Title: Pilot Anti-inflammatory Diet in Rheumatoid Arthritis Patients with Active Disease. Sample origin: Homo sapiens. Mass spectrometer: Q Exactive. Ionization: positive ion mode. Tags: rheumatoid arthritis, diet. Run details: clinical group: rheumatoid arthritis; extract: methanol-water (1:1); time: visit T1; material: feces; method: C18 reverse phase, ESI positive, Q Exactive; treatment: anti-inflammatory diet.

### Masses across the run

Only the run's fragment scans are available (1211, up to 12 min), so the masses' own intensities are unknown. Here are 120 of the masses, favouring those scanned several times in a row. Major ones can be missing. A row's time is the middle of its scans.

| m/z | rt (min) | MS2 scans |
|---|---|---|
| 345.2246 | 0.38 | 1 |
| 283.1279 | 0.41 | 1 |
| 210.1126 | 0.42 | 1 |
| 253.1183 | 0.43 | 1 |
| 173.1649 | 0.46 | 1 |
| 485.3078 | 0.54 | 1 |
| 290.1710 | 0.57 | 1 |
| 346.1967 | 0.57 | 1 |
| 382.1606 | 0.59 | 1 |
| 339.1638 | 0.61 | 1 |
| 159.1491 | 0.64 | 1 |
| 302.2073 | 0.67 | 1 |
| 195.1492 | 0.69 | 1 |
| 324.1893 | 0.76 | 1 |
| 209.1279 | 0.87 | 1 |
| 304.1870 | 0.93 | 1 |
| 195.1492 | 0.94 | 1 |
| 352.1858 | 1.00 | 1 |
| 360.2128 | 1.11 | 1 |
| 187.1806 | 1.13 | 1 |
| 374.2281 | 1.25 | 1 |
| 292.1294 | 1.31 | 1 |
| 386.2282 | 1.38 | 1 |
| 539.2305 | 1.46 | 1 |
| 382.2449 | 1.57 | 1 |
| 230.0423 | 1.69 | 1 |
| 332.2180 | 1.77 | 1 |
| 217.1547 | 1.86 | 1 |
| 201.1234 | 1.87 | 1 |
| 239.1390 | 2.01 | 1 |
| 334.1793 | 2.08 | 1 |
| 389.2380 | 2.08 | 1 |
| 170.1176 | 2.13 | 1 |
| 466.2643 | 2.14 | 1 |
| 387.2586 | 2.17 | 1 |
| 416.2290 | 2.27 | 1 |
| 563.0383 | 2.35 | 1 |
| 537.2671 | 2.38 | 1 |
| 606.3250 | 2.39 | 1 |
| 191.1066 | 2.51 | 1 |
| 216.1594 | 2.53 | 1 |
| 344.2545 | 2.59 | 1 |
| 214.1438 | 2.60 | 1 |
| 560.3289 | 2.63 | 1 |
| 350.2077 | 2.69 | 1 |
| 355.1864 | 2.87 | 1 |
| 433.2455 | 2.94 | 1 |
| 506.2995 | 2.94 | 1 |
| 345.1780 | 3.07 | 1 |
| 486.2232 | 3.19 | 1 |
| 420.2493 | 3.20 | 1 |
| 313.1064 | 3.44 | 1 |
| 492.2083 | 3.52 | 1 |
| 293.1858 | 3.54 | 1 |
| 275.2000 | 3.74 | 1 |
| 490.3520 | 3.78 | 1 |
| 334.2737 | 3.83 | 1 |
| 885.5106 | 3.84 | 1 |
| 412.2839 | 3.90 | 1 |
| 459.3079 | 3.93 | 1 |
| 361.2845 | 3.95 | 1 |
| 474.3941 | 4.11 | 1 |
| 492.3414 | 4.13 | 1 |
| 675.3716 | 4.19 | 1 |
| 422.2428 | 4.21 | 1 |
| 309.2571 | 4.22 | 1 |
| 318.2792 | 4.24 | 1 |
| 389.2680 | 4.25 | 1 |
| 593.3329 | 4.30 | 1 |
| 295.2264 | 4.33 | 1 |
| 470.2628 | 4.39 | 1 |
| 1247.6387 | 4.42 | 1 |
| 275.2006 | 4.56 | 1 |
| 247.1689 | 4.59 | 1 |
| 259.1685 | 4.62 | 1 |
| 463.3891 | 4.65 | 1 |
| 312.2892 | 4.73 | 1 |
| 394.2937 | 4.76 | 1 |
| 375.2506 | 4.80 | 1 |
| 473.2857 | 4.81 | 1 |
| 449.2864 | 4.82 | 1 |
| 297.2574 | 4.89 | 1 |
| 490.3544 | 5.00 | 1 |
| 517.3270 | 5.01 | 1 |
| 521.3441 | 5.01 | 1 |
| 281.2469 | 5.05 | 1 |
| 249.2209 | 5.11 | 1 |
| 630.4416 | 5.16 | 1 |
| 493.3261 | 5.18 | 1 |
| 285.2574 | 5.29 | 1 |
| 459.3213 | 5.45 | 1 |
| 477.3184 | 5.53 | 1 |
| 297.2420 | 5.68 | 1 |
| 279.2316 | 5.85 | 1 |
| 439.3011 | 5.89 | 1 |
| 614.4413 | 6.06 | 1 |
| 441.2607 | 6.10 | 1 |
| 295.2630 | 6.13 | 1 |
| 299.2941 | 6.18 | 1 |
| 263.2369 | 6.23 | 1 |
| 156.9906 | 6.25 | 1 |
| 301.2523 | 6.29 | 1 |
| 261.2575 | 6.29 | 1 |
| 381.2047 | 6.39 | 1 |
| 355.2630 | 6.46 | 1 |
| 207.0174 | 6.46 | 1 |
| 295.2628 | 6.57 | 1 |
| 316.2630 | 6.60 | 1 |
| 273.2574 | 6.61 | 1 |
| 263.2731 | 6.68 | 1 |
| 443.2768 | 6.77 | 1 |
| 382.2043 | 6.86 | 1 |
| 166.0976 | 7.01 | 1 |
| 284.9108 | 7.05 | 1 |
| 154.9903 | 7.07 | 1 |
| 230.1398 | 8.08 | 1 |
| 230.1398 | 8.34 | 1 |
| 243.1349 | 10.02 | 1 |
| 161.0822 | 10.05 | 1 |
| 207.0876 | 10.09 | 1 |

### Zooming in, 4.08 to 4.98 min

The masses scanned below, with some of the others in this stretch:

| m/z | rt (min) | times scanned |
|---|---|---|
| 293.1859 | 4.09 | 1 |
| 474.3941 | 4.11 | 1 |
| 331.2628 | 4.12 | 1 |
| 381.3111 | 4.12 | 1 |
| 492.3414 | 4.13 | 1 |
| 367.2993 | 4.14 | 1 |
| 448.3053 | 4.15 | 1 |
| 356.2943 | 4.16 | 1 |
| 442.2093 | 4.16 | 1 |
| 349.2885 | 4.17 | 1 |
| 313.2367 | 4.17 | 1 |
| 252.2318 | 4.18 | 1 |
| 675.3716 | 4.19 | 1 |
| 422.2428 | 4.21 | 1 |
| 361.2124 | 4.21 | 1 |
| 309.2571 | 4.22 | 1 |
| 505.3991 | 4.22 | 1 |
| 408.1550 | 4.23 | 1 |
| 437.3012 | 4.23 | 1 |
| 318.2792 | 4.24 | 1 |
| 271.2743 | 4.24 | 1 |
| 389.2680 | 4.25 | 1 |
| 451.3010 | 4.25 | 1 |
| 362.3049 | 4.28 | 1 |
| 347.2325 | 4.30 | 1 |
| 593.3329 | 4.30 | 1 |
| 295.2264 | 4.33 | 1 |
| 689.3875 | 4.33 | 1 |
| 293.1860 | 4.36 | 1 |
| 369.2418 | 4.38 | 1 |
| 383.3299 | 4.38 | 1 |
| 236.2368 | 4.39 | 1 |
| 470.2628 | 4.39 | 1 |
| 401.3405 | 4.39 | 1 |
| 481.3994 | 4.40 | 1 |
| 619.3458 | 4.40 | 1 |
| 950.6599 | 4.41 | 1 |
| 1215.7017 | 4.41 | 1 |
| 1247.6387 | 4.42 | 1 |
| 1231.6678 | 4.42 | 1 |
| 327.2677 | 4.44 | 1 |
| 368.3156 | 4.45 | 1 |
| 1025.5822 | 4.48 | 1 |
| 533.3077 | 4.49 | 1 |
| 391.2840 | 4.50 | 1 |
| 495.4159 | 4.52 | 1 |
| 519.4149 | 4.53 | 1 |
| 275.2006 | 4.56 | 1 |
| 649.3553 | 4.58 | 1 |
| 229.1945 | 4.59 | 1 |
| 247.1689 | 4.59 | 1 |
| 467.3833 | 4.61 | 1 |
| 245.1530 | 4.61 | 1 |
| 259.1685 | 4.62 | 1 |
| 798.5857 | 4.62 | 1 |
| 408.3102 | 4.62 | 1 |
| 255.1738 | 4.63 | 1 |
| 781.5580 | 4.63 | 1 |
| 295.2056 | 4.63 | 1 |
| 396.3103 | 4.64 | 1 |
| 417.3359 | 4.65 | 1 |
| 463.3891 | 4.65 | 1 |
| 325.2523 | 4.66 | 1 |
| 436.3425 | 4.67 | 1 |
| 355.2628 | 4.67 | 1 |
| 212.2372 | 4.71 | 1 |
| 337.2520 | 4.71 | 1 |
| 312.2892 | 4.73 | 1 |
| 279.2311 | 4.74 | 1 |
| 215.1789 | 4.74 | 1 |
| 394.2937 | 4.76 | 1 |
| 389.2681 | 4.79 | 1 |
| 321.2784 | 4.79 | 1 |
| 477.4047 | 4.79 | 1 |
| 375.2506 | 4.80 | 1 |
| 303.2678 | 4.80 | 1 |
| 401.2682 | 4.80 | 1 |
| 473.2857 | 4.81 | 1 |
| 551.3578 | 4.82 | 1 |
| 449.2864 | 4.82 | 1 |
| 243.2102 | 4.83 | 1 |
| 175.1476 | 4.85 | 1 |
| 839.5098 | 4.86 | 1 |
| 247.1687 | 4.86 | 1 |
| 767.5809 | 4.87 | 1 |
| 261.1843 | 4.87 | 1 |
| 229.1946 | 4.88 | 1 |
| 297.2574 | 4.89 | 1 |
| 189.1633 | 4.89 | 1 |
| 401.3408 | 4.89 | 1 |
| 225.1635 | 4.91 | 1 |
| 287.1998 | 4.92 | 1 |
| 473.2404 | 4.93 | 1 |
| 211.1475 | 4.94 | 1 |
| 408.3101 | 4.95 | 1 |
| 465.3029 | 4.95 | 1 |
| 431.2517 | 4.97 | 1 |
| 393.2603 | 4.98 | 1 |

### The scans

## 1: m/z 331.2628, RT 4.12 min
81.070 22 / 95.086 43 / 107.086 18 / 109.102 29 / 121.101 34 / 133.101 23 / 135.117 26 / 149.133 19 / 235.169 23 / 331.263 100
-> A weak lead: FA 22:4;O, C22H36O3, [M+H-H2O]+. Confidence 0.80.
Assigned peaks:
- 331.263 precursor
- 235.169 C15H23O2+
- 149.133 C11H17+
- 135.117 C10H15+
- 133.101 C10H13+
- 121.101 C9H13+
- 109.102 C8H13+
- 107.086 C8H11+
- 95.086 C7H11+
- 81.070 C6H9+

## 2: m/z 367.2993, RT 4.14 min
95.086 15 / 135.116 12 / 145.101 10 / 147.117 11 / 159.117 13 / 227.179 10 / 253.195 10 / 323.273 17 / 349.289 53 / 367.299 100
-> Composition C26H39O+; not identified further. Confidence 0.97. Likely class: Steroids and steroid derivatives.
Assigned peaks:
- 367.299 precursor
- 349.289 C26H37+
- 323.273 C24H35+
- 253.195 C19H25+
- 227.179 C17H23+
- 159.117 C12H15+
- 147.117 C11H15+
- 145.101 C11H13+
- 135.116 C10H15+
- 95.086 C7H11+

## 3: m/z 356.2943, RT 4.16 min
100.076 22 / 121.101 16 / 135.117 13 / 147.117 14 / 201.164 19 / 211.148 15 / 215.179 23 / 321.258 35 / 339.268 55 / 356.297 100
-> Ion C24H38NO+, likely [M+H-2H2O]+ of C24H41NO3; structure open. Confidence 0.79. Likely class: Steroids and steroid derivatives.
Assigned peaks:
- 356.297 precursor
- 339.268 C24H35O+
- 321.258 C24H33+
- 215.179 C16H23+
- 211.148 C16H19+
- 201.164 C15H21+
- 147.117 C11H15+
- 135.117 C10H15+
- 121.101 C9H13+
- 100.076 C5H10NO+
Structure candidates, most likely first:
- CC(CCC(N)=O)C1CCC2C3CC(O)C4CC(O)CCC4(C)C3CCC12C as [M+H-2H2O]+ (in silico): 0.08
- CC(CCC(N)=O)C1CCC2C3C(O)CC4CC(O)CCC4(C)C3CCC12C as [M+H-2H2O]+: 0.04
- CC(CCC(N)=O)C1CCC2C3CC=C4CC(O)CCC4(C)C3CCC12C as [M+H-H2O]+: 0.03
- none of these: 0.85

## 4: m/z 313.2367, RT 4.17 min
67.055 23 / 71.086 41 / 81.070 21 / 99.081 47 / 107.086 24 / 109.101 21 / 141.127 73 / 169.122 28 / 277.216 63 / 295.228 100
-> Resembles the [M+H]+ spectrum of FA 18:2;O (m/z 297.2424); the precursor differs by +O. Formula C18H32O4, [M+H]+. The scaffold is a hypothesis.
Assigned peaks:
- 295.228 C18H31O3+
- 277.216 C18H29O2+
- 169.122 C10H17O2+
- 109.101 C8H13+
- 107.086 C8H11+
- 99.081 C6H11O+
- 81.070 C6H9+
- 71.086 C5H11+
- 67.055 C5H7+

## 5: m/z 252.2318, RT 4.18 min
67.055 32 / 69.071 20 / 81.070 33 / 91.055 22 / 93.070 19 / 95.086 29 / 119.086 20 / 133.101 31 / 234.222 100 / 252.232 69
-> Ion C16H30NO+, likely [M+H]+ of C16H29NO; structure open. Confidence 0.85.
Assigned peaks:
- 252.232 precursor
- 234.222 C16H28N+
- 133.101 C10H13+
- 119.086 C9H11+
- 95.086 C7H11+
- 93.070 C7H9+
- 91.055 C7H7+
- 81.070 C6H9+
- 69.071 C5H9+
- 67.055 C5H7+

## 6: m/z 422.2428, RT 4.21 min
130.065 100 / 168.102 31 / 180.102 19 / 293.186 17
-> Ion C25H32N3O3+, likely [M+H]+ of C25H31N3O3; structure open. Confidence 0.90.
Assigned peaks:
- 293.186 C16H25N2O3+
- 180.102 C10H14NO2+
- 168.102 C9H14NO2+
- 130.065 C9H8N+

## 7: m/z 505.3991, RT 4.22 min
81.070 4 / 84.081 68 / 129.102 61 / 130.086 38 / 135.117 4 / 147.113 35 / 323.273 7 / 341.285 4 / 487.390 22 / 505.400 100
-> Level 3: related to the [M+H]+ ion of Lys-bMCA, CC(CCC(=O)NC(CCCCN)C(=O)O)C1CCC2C3C(O)C(O)C4CC(O)CCC4(C)C3CCC12C, with -O2 (-31.9898 Da). That gives C30H52N2O4 ([M+H]+). Most simply two oxygens fewer, position undetermined. The link is tentative.
Assigned peaks:
- 505.400 precursor
- 487.390 C30H51N2O3+
- 147.113 C6H15N2O2+
- 130.086 C6H12NO2+
- 129.102 C6H13N2O+
- 84.081 C5H10N+
- 81.070 C6H9+

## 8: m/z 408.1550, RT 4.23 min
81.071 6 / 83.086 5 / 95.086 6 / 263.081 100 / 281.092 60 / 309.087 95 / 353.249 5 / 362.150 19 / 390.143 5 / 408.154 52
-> Ion C22H22N3O5+, likely [M+H]+ of C22H21N3O5; structure open. Confidence 0.94.
Assigned peaks:
- 408.154 precursor
- 362.150 C21H20N3O3+
- 309.087 C17H13N2O4+
- 281.092 C16H13N2O3+
- 263.081 C16H11N2O2+
- 95.086 C7H11+
- 83.086 C6H11+
- 81.071 C6H9+
Structure candidates for C22H21N3O5 [M+H]+, most likely first:
- CC(C)C(NC(=O)c1cc2c([nH]c3ccccc32)c(-c2ccc(CO)o2)n1)C(=O)O (in silico): 0.23
- none of these: 0.77

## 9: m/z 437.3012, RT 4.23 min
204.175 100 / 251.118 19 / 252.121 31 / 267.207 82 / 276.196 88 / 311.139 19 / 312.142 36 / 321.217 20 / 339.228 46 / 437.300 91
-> Composition C24H41N2O5+; not identified further. Confidence 0.93.
Assigned peaks:
- 437.300 precursor
- 339.228 C18H31N2O4+
- 321.217 C18H29N2O3+
- 276.196 C17H26NO2+
- 267.207 C15H27N2O2+
- 204.175 C14H22N+

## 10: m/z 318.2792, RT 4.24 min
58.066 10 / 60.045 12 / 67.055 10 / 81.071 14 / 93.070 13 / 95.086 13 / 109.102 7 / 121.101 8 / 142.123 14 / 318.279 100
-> Composition C21H36NO+; not identified further. Confidence 0.97.
Assigned peaks:
- 318.279 precursor
- 142.123 C8H16NO+
- 121.101 C9H13+
- 109.102 C8H13+
- 95.086 C7H11+
- 93.070 C7H9+
- 81.071 C6H9+
- 67.055 C5H7+
- 60.045 C2H6NO+
- 58.066 C3H8N+

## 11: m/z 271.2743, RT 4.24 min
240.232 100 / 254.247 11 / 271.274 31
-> Ion C16H35N2O+, likely [M+H]+ of C16H34N2O; structure open. Confidence 0.98.
Assigned peaks:
- 271.274 precursor
- 254.247 C16H32NO+
- 240.232 C15H30NO+

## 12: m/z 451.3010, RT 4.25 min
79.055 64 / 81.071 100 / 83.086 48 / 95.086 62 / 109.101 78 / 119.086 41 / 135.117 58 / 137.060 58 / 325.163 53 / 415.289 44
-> By mass alone: 135.117 C10H15+, 119.086 C9H11+, 109.101 C8H13+, 95.086 C7H11+, 83.086 C6H11+, 81.071 C6H9+, 79.055 C6H7+. No confident formula. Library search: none.

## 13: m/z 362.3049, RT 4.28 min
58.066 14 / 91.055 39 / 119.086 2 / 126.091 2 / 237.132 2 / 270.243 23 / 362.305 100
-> Composition C23H40NO2+; not identified further. Confidence 1.00.
Assigned peaks:
- 362.305 precursor
- 270.243 C16H32NO2+
- 126.091 C7H12NO+
- 119.086 C9H11+
- 91.055 C7H7+
- 58.066 C3H8N+

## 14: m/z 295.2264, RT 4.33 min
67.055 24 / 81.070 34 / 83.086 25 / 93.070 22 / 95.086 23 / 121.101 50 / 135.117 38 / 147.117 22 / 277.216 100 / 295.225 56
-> C18H30O3, [M+H]+: FA 18:3;O or an isomer (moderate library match). Class: fatty acid.
Assigned peaks:
- 295.225 precursor
- 277.216 C18H29O2+
- 147.117 C11H15+
- 135.117 C10H15+
- 121.101 C9H13+
- 95.086 C7H11+
- 93.070 C7H9+
- 83.086 C6H11+
- 81.070 C6H9+
- 67.055 C5H7+

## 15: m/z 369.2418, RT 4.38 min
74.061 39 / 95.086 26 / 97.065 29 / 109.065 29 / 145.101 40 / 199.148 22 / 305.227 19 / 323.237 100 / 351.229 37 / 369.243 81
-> Composition C24H33O3+; not identified further. Confidence 1.00. Likely class: Steroids and steroid derivatives.
Assigned peaks:
- 369.243 precursor
- 323.237 C23H31O+
- 305.227 C23H29+
- 199.148 C15H19+
- 145.101 C11H13+
- 109.065 C7H9O+
- 97.065 C6H9O+
- 95.086 C7H11+
Structure candidates for C24H34O4 [M+H-H2O]+, most likely first:
- 3,12-Dioxochol-4-en-24-oic Acid, CC(CCC(=O)O)C1CCC2C3CCC4=CC(=O)CCC4(C)C3CC(=O)C12C: 0.17
- none of these: 0.83

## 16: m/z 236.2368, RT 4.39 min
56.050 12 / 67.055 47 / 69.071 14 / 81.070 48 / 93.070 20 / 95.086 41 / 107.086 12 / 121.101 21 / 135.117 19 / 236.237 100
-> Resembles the [M+H-H2O]+ spectrum of FA 16:1 (m/z 237.2213); the precursor differs by +HN -O. That gives C16H30N+. Suggests O replaced by NH (such as acid to amide). The scaffold is a hypothesis.
Assigned peaks:
- 236.237 precursor
- 135.117 C10H15+
- 121.101 C9H13+
- 107.086 C8H11+
- 95.086 C7H11+
- 93.070 C7H9+
- 81.070 C6H9+
- 69.071 C5H9+
- 67.055 C5H7+
- 56.050 C3H6N+

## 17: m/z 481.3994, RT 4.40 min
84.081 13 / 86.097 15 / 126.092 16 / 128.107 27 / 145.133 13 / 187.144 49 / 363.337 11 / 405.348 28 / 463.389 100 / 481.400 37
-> Ion C28H53N2O4+, likely [M+H]+ of C28H52N2O4; structure open. Confidence 0.82.
Assigned peaks:
- 481.400 precursor
- 463.389 C28H51N2O3+
- 405.348 C25H45N2O2+
- 363.337 C23H43N2O+
- 187.144 C9H19N2O2+
- 145.133 C7H17N2O+
- 128.107 C7H14NO+
- 126.092 C7H12NO+
- 86.097 C5H12N+
- 84.081 C5H10N+

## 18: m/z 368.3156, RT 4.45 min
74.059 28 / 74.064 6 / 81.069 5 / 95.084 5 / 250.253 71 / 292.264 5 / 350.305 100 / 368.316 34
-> Composition C22H42NO3+; not identified further. Confidence 0.98.
Assigned peaks:
- 368.316 precursor
- 350.305 C22H40NO2+
- 292.264 C19H34NO+
- 250.253 C17H32N+
- 81.069 C6H9+
- 74.059 C3H8NO+

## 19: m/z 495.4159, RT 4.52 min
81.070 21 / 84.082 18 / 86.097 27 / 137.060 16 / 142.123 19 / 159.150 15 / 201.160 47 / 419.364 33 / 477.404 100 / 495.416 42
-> Ion C29H55N2O4+, likely [M+H]+ of C29H54N2O4; structure open. Confidence 0.75.
Assigned peaks:
- 495.416 precursor
- 477.404 C29H53N2O3+
- 419.364 C26H47N2O2+
- 201.160 C10H21N2O2+
- 159.150 C8H19N2O+
- 142.123 C8H16NO+
- 137.060 C8H9O2+
- 86.097 C5H12N+
- 84.082 C5H10N+
- 81.070 C6H9+

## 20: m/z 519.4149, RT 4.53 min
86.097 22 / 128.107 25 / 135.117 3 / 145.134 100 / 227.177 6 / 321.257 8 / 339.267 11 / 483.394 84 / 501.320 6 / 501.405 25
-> Ion C31H55N2O4+, likely [M+H]+ of C31H54N2O4; structure open. Confidence 0.92. Likely class: Steroids and steroid derivatives.
Assigned peaks:
- 501.405 C31H53N2O3+
- 483.394 C31H51N2O2+
- 145.134 C7H17N2O+
- 128.107 C7H14NO+
- 86.097 C5H12N+
Structure candidates for C31H54N2O4 [M+H]+, most likely first:
- CC(=O)NCCCCCNC(=O)CCC(C)C1CCC2C3CCC4CC(O)CCC4(C)C3CC(O)C12C (in silico): 0.20
- CC(=O)NCCCCCNC(=O)CCC(C)C1CCC2C3CC(O)C4CC(O)CCC4(C)C3CCC12C (in silico): 0.04
- none of these: 0.76

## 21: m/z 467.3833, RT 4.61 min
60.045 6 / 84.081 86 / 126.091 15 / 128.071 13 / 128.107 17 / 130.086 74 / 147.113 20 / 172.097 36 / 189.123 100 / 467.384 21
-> Ion C27H51N2O4+, likely [M+H]+ of C27H50N2O4; structure open. Confidence 0.90. Likely class: Carboxylic acids and derivatives.
Assigned peaks:
- 467.384 precursor
- 189.123 C8H17N2O3+
- 172.097 C8H14NO3+
- 147.113 C6H15N2O2+
- 130.086 C6H12NO2+
- 128.107 C7H14NO+
- 128.071 C6H10NO2+
- 126.091 C7H12NO+
- 84.081 C5H10N+
- 60.045 C2H6NO+

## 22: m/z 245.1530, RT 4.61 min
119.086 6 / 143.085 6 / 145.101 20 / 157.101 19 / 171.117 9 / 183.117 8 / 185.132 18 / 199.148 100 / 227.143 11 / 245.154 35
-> Composition C16H21O2+; not identified further. Confidence 0.99.
Assigned peaks:
- 245.154 precursor
- 227.143 C16H19O+
- 199.148 C15H19+
- 185.132 C14H17+
- 183.117 C14H15+
- 171.117 C13H15+
- 157.101 C12H13+
- 145.101 C11H13+
- 143.085 C11H11+
- 119.086 C9H11+

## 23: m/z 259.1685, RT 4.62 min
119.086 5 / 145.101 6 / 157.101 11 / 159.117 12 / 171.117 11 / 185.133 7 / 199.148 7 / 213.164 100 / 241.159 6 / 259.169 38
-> Composition C17H23O2+; not identified further. Confidence 1.00.
Assigned peaks:
- 259.169 precursor
- 241.159 C17H21O+
- 213.164 C16H21+
- 199.148 C15H19+
- 185.133 C14H17+
- 171.117 C13H15+
- 159.117 C12H15+
- 157.101 C12H13+
- 145.101 C11H13+
- 119.086 C9H11+
Structure candidates for C17H22O2 [M+H]+, most likely first:
- C=C1CCC2C(OC(=O)C23CC3C)C2C(=C)CCC12: 0.10
- none of these: 0.90

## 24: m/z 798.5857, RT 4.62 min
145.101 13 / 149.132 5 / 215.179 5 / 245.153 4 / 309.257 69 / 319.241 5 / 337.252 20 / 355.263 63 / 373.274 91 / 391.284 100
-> [2M+NH4]+ of C24H38O4; a weak lead is 12-Ketolithocholic acid, CC(CCC(=O)O)C1CCC2C3CCC4CC(O)CCC4(C)C3CC(=O)C12C or something close to it. Confidence 0.69. Likely class: Steroids and steroid derivatives. Another ion of the same compound would help confirm this.
Assigned peaks:
- 391.284 C24H39O4+
- 373.274 C24H37O3+
- 355.263 C24H35O2+
- 337.252 C24H33O+
- 319.241 C24H31+
- 309.257 C23H33+
- 215.179 C16H23+
- 149.132 C11H17+
- 145.101 C11H13+

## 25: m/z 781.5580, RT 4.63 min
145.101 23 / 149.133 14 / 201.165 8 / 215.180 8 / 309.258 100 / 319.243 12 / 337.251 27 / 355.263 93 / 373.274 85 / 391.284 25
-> Elutes with scan 24, and the two masses fit one molecule, C24H38O4, as [2M+NH4]+ there and [2M+H]+ here. The ion is then C48H77O8+.
Assigned peaks:
- 391.284 C24H39O4+
- 373.274 C24H37O3+
- 355.263 C24H35O2+
- 319.243 C24H31+
- 309.258 C23H33+
- 215.180 C16H23+
- 201.165 C15H21+
- 149.133 C11H17+
- 145.101 C11H13+

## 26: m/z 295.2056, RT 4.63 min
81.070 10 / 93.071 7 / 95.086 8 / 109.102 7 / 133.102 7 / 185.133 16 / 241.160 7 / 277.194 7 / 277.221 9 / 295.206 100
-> Composition C21H27O+; not identified further. Confidence 0.93.
Assigned peaks:
- 295.206 precursor
- 277.194 C21H25+
- 241.160 C17H21O+
- 185.133 C14H17+
- 133.102 C10H13+
- 109.102 C8H13+
- 95.086 C7H11+
- 93.071 C7H9+
- 81.070 C6H9+
Structure candidates for C21H28O2 [M+H-H2O]+, most likely first:
- Tibolone, C#CC1(O)CCC2C3C(C)CC4=C(CCC(=O)C4)C3CCC21C: 0.12
- none of these: 0.88

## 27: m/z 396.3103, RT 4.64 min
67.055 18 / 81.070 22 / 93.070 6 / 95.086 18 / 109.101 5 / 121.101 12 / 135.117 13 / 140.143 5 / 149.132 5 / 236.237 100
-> Composition C23H42NO4+; not identified further. Confidence 0.94. Likely class: Fatty Acyls.
Assigned peaks:
- 236.237 C16H30N+
- 149.132 C11H17+
- 140.143 C9H18N+
- 135.117 C10H15+
- 121.101 C9H13+
- 109.101 C8H13+
- 95.086 C7H11+
- 93.070 C7H9+
- 81.070 C6H9+
- 67.055 C5H7+

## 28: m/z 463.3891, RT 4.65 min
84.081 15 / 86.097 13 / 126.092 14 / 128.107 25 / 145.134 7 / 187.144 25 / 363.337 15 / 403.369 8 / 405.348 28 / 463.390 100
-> Composition C28H51N2O3+; not identified further. Confidence 0.96.
Assigned peaks:
- 463.390 precursor
- 405.348 C25H45N2O2+
- 403.369 C26H47N2O+
- 363.337 C23H43N2O+
- 187.144 C9H19N2O2+
- 145.134 C7H17N2O+
- 128.107 C7H14NO+
- 126.092 C7H12NO+
- 86.097 C5H12N+
- 84.081 C5H10N+

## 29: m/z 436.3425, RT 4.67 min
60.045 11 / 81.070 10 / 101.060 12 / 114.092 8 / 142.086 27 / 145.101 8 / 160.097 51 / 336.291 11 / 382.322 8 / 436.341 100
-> Composition C26H46NO4+; not identified further. Confidence 0.98.
Assigned peaks:
- 436.341 precursor
- 336.291 C21H38NO2+
- 160.097 C7H14NO3+
- 145.101 C11H13+
- 142.086 C7H12NO2+
- 114.092 C6H12NO+
- 101.060 C5H9O2+
- 81.070 C6H9+
- 60.045 C2H6NO+

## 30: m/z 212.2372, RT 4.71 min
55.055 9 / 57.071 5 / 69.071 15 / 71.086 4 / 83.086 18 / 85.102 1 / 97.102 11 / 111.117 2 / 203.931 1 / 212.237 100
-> Composition C14H30N+; not identified further. Confidence 1.00.
Assigned peaks:
- 212.237 precursor
- 111.117 C8H15+
- 97.102 C7H13+
- 85.102 C6H13+
- 83.086 C6H11+
- 71.086 C5H11+
- 69.071 C5H9+
- 57.071 C4H9+
- 55.055 C4H7+

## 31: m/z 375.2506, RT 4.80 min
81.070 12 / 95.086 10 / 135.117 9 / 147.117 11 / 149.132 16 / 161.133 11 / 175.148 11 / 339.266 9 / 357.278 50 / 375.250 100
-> Best ion formula, uncertain: C21H36NaO4+. Confidence 0.54.
Assigned peaks:
- 375.250 precursor
- 175.148 C13H19+
- 161.133 C12H17+
- 149.132 C11H17+
- 147.117 C11H15+
- 135.117 C10H15+
- 95.086 C7H11+
- 81.070 C6H9+

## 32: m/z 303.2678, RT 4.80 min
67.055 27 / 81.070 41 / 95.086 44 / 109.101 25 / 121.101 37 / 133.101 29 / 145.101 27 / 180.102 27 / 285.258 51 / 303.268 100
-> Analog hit: FA 18:3 | [M+H-H2O]+ | delta +42.0470 | +C3H6. Ion formula C21H35O+. Probably C3H6 more (longer chain); the site is not known. The scaffold is a hypothesis.
Assigned peaks:
- 303.268 precursor
- 285.258 C21H33+
- 145.101 C11H13+
- 133.101 C10H13+
- 121.101 C9H13+
- 109.101 C8H13+
- 95.086 C7H11+
- 81.070 C6H9+
- 67.055 C5H7+

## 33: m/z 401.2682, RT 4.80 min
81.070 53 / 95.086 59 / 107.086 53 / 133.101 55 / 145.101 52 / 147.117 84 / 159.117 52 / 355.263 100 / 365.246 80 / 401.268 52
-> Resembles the [M+H-2H2O]+ spectrum of Muricholic acid (CC(CCC(=O)O)C1CCC2C3C(O)C(O)C4CC(O)CCC4(C)C3CCC12C, m/z 373.2737); the precursor differs by +CO. Ion formula C25H37O4+. The scaffold is a hypothesis.
Assigned peaks:
- 401.268 precursor
- 365.246 C25H33O2+
- 355.263 C24H35O2+
- 159.117 C12H15+
- 147.117 C11H15+
- 145.101 C11H13+
- 133.101 C10H13+
- 107.086 C8H11+
- 95.086 C7H11+
- 81.070 C6H9+

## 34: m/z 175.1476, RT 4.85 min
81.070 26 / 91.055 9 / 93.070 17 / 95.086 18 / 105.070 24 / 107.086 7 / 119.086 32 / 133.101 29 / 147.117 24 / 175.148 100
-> Composition C13H19+; not identified further. Confidence 1.00.
Assigned peaks:
- 175.148 precursor
- 147.117 C11H15+
- 133.101 C10H13+
- 119.086 C9H11+
- 107.086 C8H11+
- 105.070 C8H9+
- 95.086 C7H11+
- 93.070 C7H9+
- 91.055 C7H7+
- 81.070 C6H9+

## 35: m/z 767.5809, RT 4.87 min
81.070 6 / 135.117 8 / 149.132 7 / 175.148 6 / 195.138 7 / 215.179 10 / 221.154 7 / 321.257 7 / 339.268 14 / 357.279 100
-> [M+H]+ of C48H78O7; a weak lead is CC(CCC(=O)OC1CCC2(C)C(CCC3C2CC(O)C2(C)C(C(C)CCC(=O)O)CCC32)C1)C1CCC2C3CCC4CC(O)CCC4(C)C3CC(O)C12C or something close to it. Confidence 0.51. Likely class: Steroids and steroid derivatives.
Assigned peaks:
- 357.279 C24H37O2+
- 339.268 C24H35O+
- 321.257 C24H33+
- 221.154 C14H21O2+
- 215.179 C16H23+
- 195.138 C12H19O2+
- 175.148 C13H19+
- 149.132 C11H17+
- 135.117 C10H15+
- 81.070 C6H9+

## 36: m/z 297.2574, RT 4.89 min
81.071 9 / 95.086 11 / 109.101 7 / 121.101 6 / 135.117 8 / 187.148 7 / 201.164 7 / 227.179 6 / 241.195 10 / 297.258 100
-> Composition C22H33+; not identified further. Confidence 0.94.
Assigned peaks:
- 297.258 precursor
- 241.195 C18H25+
- 227.179 C17H23+
- 201.164 C15H21+
- 187.148 C14H19+
- 135.117 C10H15+
- 121.101 C9H13+
- 109.101 C8H13+
- 95.086 C7H11+
- 81.071 C6H9+

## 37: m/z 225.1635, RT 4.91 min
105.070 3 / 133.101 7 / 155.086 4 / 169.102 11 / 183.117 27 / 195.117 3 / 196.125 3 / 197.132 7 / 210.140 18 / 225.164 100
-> Composition C17H21+; not identified further. Confidence 1.00.
Assigned peaks:
- 225.164 precursor
- 210.140 C16H18+•
- 197.132 C15H17+
- 196.125 C15H16+•
- 195.117 C15H15+
- 183.117 C14H15+
- 169.102 C13H13+
- 155.086 C12H11+
- 133.101 C10H13+
- 105.070 C8H9+

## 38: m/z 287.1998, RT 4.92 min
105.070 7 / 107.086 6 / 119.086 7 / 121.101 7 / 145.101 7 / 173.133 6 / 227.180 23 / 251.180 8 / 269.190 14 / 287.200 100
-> Composition C19H27O2+; not identified further. Confidence 1.00.
Assigned peaks:
- 287.200 precursor
- 269.190 C19H25O+
- 251.180 C19H23+
- 227.180 C17H23+
- 173.133 C13H17+
- 145.101 C11H13+
- 121.101 C9H13+
- 119.086 C9H11+
- 107.086 C8H11+
- 105.070 C8H9+

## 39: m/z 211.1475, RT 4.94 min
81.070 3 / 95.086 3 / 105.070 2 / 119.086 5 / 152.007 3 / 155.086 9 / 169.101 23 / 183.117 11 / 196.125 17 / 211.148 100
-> Composition C16H19+; not identified further. Confidence 1.00.
Assigned peaks:
- 211.148 precursor
- 196.125 C15H16+•
- 183.117 C14H15+
- 169.101 C13H13+
- 155.086 C12H11+
- 119.086 C9H11+
- 105.070 C8H9+
- 95.086 C7H11+
- 81.070 C6H9+

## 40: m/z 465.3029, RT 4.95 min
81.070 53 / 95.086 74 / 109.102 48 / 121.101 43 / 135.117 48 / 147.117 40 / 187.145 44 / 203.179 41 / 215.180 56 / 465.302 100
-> By mass alone: 147.117 C11H15+, 135.117 C10H15+, 121.101 C9H13+, 109.102 C8H13+, 95.086 C7H11+, 81.070 C6H9+. No confident formula. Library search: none.

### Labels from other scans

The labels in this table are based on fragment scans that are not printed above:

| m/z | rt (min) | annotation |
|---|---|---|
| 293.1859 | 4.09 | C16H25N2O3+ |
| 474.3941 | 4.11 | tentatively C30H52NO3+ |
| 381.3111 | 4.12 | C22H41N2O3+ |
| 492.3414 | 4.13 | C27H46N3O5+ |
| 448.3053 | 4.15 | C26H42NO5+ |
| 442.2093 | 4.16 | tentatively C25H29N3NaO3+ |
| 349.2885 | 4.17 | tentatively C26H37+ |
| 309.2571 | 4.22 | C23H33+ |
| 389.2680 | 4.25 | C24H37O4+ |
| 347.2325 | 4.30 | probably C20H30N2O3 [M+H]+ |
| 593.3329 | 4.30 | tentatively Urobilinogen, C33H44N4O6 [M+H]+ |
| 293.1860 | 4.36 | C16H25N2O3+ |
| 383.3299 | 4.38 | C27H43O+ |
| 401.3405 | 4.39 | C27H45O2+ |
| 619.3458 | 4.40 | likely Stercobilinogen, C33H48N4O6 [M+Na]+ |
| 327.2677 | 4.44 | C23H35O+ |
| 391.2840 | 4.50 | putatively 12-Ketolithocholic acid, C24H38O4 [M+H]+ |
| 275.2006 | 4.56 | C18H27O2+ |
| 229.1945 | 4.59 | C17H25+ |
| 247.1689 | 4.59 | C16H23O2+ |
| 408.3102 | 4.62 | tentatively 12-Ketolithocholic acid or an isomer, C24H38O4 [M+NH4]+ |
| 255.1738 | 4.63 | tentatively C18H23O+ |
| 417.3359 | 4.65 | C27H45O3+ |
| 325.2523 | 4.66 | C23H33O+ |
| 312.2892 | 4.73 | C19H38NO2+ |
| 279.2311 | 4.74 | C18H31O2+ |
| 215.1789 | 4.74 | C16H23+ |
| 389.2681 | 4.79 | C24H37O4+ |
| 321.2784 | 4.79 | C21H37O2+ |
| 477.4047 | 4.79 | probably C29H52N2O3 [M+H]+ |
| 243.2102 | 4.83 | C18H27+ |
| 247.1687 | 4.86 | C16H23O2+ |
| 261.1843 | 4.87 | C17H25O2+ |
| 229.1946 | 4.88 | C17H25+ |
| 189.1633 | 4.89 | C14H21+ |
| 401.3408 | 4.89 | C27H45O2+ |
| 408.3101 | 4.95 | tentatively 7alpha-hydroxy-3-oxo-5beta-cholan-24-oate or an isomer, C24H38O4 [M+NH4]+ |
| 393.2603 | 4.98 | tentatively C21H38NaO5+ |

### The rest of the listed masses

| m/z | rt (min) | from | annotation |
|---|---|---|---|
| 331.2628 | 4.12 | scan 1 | tentatively FA 22:4;O, C22H36O3 [M+H-H2O]+ |
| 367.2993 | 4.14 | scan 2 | C26H39O+ |
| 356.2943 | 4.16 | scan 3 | probably C24H41NO3 [M+H-2H2O]+ |
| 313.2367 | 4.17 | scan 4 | probably C18H32O4 [M+H]+ |
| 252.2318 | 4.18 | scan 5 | probably C16H29NO [M+H]+ |
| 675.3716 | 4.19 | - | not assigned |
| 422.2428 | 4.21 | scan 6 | probably C25H31N3O3 [M+H]+ |
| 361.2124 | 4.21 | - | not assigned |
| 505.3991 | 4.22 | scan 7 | probably C30H52N2O4 [M+H]+ |
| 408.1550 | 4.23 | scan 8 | probably C22H21N3O5 [M+H]+ |
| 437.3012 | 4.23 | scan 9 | C24H41N2O5+ |
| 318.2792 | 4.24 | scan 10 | C21H36NO+ |
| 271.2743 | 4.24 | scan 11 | probably C16H34N2O [M+H]+ |
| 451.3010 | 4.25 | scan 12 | not assigned |
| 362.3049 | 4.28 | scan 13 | C23H40NO2+ |
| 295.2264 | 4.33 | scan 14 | tentatively FA 18:3;O or an isomer, C18H30O3 [M+H]+ |
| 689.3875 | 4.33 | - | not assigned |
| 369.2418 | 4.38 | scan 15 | C24H33O3+ |
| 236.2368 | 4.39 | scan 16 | C16H30N+ |
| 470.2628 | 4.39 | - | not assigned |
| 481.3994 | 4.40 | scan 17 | probably C28H52N2O4 [M+H]+ |
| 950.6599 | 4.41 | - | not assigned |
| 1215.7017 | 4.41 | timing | probably [2M+Na]+ of the molecule that gives 619.3458 (likely Stercobilinogen) |
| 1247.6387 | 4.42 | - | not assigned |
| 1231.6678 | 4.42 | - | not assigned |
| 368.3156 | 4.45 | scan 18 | C22H42NO3+ |
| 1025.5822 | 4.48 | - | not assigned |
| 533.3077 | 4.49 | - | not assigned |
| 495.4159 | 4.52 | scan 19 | probably C29H54N2O4 [M+H]+ |
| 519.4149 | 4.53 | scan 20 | probably C31H54N2O4 [M+H]+ |
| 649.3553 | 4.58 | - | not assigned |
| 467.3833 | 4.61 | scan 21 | probably C27H50N2O4 [M+H]+ |
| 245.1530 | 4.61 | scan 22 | C16H21O2+ |
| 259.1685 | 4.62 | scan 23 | C17H23O2+ |
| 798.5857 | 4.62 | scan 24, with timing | probably [2M+NH4]+ of the molecule that gives 408.3102 (tentatively 12-Ketolithocholic acid or an isomer) |
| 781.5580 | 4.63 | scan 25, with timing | probably [2M+H]+ of the molecule that gives 408.3102 (tentatively 12-Ketolithocholic acid or an isomer) |
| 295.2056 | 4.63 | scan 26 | C21H27O+ |
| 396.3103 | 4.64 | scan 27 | C23H42NO4+ |
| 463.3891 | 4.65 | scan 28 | C28H51N2O3+ |
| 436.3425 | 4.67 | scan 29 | C26H46NO4+ |
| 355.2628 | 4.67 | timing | probably [M+H-2H2O]+ of the molecule that gives 408.3102 (tentatively 12-Ketolithocholic acid or an isomer) |
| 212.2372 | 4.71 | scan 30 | C14H30N+ |
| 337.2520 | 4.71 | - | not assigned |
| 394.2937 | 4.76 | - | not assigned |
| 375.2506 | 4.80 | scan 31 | tentatively C21H36NaO4+ |
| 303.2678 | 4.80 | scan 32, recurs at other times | C21H35O+ (perhaps background, or a peak's tail) |
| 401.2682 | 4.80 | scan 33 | C25H37O4+ |
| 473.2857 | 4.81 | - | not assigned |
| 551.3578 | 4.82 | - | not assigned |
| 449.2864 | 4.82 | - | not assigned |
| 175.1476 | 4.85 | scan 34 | C13H19+ |
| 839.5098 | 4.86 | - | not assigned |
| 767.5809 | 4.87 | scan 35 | tentatively CC(CCC(=O)OC1CCC2(C)C(CCC3C2CC(O)C2(C)C(C(C)CCC(=O)O)CCC32)C1)C1CCC2C3CCC4CC(O)CCC4(C)C3CC(O)C12C or an isomer, C48H78O7 [M+H]+ |
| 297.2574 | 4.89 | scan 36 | C22H33+ |
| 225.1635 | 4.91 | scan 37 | C17H21+ |
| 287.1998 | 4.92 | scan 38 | C19H27O2+ |
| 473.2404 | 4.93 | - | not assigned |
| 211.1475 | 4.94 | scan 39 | C16H19+ |
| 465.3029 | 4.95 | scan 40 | not assigned |
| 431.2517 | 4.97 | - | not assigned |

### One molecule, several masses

- At 4.40 min, 2 masses probably come from one molecule, likely Stercobilinogen (C33H48N4O6): 619.3458 [M+Na]+ and 1215.7017 [2M+Na]+.
- At 4.62 min, 4 masses probably come from one molecule, tentatively 12-Ketolithocholic acid or an isomer (C24H38O4): 408.3102 [M+NH4]+, 355.2628 [M+H-2H2O]+, 781.5580 [2M+H]+ and 798.5857 [2M+NH4]+.